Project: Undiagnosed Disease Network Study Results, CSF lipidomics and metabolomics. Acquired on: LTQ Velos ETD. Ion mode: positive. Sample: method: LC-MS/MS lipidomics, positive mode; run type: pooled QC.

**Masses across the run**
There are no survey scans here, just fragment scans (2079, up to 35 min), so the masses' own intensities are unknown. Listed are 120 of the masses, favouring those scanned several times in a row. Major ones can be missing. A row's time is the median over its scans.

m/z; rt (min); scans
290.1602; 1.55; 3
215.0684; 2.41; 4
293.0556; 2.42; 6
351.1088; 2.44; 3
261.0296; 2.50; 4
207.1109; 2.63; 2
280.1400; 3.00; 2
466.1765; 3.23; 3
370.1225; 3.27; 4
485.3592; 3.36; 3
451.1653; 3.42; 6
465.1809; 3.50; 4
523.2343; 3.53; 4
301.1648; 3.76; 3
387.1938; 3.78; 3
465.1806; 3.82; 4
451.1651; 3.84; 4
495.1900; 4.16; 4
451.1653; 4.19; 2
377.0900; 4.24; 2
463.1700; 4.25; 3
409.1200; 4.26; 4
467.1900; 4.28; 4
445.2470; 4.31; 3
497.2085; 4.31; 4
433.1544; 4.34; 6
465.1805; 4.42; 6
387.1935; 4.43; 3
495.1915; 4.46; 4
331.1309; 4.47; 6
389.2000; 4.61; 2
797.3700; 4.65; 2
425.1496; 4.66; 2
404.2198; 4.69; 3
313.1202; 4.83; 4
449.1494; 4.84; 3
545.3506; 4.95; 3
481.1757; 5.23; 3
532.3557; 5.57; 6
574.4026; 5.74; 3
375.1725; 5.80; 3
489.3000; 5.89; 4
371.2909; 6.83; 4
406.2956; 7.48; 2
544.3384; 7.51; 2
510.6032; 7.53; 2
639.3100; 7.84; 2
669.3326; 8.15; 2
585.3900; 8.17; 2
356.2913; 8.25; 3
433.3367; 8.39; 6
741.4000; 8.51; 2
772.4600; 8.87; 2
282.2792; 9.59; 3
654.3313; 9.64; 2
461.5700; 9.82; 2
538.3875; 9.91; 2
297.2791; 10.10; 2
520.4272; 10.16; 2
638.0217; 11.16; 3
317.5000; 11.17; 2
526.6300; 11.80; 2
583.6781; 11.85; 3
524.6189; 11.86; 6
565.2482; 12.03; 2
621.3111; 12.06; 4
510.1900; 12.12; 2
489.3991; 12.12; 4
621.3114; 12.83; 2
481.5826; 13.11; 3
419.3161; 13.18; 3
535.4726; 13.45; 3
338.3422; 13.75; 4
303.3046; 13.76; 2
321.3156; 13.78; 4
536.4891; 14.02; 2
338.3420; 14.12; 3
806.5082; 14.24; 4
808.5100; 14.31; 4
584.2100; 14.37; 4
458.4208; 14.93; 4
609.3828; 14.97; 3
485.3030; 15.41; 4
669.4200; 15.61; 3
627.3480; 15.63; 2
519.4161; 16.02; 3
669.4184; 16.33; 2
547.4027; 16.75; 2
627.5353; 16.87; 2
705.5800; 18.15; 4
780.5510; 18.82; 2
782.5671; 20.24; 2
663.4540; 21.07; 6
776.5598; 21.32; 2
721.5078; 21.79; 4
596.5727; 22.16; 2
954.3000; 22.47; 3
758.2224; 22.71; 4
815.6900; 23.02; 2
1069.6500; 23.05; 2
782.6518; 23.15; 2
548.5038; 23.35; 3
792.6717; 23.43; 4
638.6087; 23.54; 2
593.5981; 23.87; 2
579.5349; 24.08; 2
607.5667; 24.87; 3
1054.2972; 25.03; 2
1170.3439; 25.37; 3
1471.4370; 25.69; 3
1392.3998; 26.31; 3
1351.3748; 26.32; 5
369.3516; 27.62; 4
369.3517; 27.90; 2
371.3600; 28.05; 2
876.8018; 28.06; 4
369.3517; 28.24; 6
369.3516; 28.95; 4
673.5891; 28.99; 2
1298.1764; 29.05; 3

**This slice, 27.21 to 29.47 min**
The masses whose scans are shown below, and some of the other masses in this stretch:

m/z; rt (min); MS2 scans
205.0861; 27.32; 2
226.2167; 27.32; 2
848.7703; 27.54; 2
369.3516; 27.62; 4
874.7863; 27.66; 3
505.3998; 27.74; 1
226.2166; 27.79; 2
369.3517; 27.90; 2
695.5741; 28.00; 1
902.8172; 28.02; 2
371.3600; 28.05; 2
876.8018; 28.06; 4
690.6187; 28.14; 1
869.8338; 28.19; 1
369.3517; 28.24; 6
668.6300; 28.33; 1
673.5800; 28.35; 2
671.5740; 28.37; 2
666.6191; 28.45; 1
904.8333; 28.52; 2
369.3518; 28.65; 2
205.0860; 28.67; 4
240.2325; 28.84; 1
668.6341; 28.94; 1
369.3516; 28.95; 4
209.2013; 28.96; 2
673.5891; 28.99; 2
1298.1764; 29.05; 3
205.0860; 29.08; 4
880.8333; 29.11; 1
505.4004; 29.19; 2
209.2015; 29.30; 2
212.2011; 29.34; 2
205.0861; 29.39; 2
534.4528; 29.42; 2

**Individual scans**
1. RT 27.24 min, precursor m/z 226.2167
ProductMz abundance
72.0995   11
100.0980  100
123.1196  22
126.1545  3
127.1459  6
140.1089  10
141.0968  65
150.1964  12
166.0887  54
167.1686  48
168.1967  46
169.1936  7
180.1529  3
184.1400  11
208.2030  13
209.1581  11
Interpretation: Tentative composition C14H28NO+. This scan alone may not settle the call. Much of the strong signal is not assigned to this ion.

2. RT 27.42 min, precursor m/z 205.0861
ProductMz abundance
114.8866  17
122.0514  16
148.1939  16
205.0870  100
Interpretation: Tentative composition C12H13O3+. This scan alone may not settle the call.

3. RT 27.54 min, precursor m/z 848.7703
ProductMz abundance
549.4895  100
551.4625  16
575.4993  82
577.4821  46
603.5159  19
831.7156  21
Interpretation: C53H102NO6+; most likely C53H98O6 as [M+NH4]+. No structure assigned. This scan alone may not settle the call. (p = 0.83).
Assigned peaks: 549.4895: C35H65O4+ | 577.4821: C36H65O5+

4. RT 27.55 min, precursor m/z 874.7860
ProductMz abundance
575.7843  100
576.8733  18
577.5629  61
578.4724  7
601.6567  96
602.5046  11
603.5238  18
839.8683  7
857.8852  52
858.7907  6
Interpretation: Tentative composition C55H104NO6+.

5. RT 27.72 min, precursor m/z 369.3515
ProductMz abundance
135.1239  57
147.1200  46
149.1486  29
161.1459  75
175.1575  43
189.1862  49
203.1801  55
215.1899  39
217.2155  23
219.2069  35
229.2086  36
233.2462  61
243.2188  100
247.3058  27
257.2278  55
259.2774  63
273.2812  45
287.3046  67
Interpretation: Tentative composition C27H45+. This scan alone may not settle the call. Much of the strong signal is not assigned to this ion.

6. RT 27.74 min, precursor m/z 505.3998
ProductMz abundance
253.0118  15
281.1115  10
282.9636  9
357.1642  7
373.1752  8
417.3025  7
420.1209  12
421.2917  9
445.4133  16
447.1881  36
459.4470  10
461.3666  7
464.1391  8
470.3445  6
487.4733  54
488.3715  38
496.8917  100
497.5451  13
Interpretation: Tentative composition C30H53N2O4+. This scan alone may not settle the call.

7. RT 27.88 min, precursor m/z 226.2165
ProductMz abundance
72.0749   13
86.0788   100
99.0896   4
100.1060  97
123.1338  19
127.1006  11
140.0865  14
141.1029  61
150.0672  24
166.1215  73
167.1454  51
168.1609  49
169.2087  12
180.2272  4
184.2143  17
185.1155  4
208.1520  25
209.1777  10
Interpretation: Tentative composition C14H28NO+. This scan alone may not settle the call. Much of the strong signal is not assigned to this ion.

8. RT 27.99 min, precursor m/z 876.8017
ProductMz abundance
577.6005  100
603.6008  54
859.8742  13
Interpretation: Ion formula C55H106NO6+; adduct and structure open. This scan alone may not settle the call.

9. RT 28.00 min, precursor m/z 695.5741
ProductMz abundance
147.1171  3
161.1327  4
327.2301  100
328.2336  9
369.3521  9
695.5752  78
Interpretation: Likely the lipid CE 20:4 (C47H76O2, [M+Na]+). (p = 0.80).
Assigned peaks: 327.2301: C20H32NaO2+ | 369.3521: C27H45+ | 695.5752: C47H76NaO2+ precursor

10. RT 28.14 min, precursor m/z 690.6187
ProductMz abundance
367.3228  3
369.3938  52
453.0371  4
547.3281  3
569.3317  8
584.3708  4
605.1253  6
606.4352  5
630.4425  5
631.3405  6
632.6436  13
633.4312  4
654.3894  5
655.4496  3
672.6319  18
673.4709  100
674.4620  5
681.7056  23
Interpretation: Tentative composition C47H80NO2+. This scan alone may not settle the call.

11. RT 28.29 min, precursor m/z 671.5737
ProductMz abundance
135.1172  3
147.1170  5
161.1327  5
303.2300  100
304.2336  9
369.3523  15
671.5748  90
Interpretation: Tentatively the lipid CE 18:2 (C45H76O2, [M+Na]+). (p = 0.58).
Assigned peaks: 147.1170: C11H15+ | 161.1327: C12H17+ | 303.2300: C18H32NaO2+ | 369.3523: C27H45+ | 671.5748: C45H76NaO2+ precursor

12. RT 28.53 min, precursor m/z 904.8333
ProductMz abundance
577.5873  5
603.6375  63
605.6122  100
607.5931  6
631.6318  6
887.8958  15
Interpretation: Tentative composition C57H110NO6+. (p = 0.61)

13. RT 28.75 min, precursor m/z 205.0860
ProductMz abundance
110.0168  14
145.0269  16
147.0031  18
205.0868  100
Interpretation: Tentative composition C12H13O3+.

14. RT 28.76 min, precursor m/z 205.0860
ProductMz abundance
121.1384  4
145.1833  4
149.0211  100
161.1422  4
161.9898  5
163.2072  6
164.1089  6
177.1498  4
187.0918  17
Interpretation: Ion formula C12H13O3+; adduct and structure open. This scan alone may not settle the call. Much of the strong signal is not assigned to this ion.

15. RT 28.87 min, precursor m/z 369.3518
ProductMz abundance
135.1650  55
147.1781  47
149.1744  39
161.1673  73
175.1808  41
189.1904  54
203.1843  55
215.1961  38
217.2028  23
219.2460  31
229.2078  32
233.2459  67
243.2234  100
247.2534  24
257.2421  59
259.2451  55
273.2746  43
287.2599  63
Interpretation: Tentative composition C27H45+. This scan alone may not settle the call. Much of the strong signal is not assigned to this ion.

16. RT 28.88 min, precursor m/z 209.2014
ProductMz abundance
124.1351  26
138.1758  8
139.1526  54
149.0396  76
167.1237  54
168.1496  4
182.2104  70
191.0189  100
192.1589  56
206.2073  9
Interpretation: Tentative composition C13H25N2+. This scan alone may not settle the call. Much of the strong signal is not assigned to this ion.

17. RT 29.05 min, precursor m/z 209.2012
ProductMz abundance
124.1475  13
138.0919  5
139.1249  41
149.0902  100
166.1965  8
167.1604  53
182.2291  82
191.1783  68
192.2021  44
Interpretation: Tentative composition C13H25N2+. This scan alone may not settle the call. Much of the strong signal is not assigned to this ion.

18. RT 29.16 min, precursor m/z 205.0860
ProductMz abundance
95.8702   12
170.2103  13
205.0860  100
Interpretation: Tentative composition C12H13O3+. This scan alone may not settle the call.

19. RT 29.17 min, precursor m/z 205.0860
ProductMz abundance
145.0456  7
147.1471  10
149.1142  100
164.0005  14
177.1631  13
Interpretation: Tentative composition C12H13O3+. This scan alone may not settle the call. Much of the strong signal is not assigned to this ion.

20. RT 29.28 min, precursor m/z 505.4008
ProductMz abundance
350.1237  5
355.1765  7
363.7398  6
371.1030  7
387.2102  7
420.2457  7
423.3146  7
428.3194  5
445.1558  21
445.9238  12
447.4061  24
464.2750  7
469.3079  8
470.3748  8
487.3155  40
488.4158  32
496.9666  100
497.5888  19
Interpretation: Tentative composition C30H53N2O4+. This scan alone may not settle the call. Much of the strong signal is not assigned to this ion.

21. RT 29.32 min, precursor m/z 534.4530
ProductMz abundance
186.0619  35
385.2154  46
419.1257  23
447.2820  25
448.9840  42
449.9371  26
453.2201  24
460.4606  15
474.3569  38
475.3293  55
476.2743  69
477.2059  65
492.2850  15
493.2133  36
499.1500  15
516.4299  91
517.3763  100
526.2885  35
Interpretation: Tentative composition C33H60NO4+. This scan alone may not settle the call. Much of the strong signal is not assigned to this ion.

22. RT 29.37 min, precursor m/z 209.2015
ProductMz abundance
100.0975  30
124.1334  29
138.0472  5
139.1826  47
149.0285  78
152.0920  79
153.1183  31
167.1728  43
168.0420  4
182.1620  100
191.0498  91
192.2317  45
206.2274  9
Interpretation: Likely siloxane background ion. This scan alone may not settle the call. (p = 0.92)

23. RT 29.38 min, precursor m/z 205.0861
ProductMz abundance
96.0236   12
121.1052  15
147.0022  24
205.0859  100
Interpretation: Ion formula C12H13O3+; adduct and structure open. This scan alone may not settle the call.

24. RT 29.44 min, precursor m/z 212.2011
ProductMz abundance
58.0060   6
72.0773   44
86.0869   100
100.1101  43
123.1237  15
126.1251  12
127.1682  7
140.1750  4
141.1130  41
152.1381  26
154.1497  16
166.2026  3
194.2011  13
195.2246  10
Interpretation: Tentative composition C13H26NO+. Much of the strong signal is not assigned to this ion.

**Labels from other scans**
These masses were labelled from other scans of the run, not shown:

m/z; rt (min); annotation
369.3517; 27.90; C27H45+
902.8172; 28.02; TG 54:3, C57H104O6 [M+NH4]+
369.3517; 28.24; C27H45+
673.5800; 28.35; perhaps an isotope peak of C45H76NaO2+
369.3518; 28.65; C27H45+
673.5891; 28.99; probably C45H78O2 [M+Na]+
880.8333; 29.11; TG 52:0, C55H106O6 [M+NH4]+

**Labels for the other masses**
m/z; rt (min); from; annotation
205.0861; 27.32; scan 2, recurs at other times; tentatively C12H13O3+ (perhaps background, or a peak's tail)
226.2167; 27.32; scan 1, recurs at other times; tentatively C14H28NO+ (the spectrum may be mixed) (perhaps background, or a peak's tail)
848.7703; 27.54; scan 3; probably C53H98O6 [M+NH4]+
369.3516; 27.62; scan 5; tentatively C27H45+ (the spectrum may be mixed)
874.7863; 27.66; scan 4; tentatively C55H104NO6+
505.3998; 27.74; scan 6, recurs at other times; tentatively C30H53N2O4+ (perhaps background, or a peak's tail)
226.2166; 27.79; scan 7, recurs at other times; tentatively C14H28NO+ (the spectrum may be mixed) (perhaps background, or a peak's tail)
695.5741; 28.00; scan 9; likely CE 20:4, C47H76O2 [M+Na]+
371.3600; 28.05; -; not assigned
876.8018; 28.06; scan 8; probably C55H106NO6+
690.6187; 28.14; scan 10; tentatively C47H80NO2+
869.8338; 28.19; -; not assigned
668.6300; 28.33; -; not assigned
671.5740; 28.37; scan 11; tentatively CE 18:2, C45H76O2 [M+Na]+
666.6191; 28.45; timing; probably [M+NH4]+ of the molecule that gives 671.5740 (tentatively CE 18:2)
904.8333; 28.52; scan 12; tentatively C57H110NO6+
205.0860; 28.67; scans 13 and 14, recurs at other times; tentatively C12H13O3+ (perhaps background, or a peak's tail)
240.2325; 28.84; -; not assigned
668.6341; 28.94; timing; probably [M+NH4]+ of the molecule that gives 673.5891 (C45H78O2)
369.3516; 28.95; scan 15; tentatively C27H45+ (the spectrum may be mixed)
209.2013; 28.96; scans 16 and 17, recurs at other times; tentatively C13H25N2+ (the spectrum may be mixed) (perhaps background, or a peak's tail)
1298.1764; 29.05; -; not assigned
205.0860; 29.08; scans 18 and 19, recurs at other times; tentatively C12H13O3+ (perhaps background, or a peak's tail)
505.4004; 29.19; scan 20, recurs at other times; tentatively C30H53N2O4+ (the spectrum may be mixed) (perhaps background, or a peak's tail)
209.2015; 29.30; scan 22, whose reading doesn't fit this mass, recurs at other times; not assigned (perhaps background, or a peak's tail)
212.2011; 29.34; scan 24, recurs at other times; tentatively C13H26NO+ (the spectrum may be mixed) (perhaps background, or a peak's tail)
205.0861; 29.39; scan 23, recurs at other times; probably C12H13O3+ (perhaps background, or a peak's tail)
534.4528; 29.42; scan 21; tentatively C33H60NO4+ (the spectrum may be mixed)

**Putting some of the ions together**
- At 28.37 min, 2 masses probably come from one molecule, tentatively CE 18:2 (C45H76O2): 671.5740 [M+Na]+ and 666.6191 [M+NH4]+.
- At 28.99 min, 2 masses probably come from one molecule, C45H78O2: 673.5891 [M+Na]+ and 668.6341 [M+NH4]+.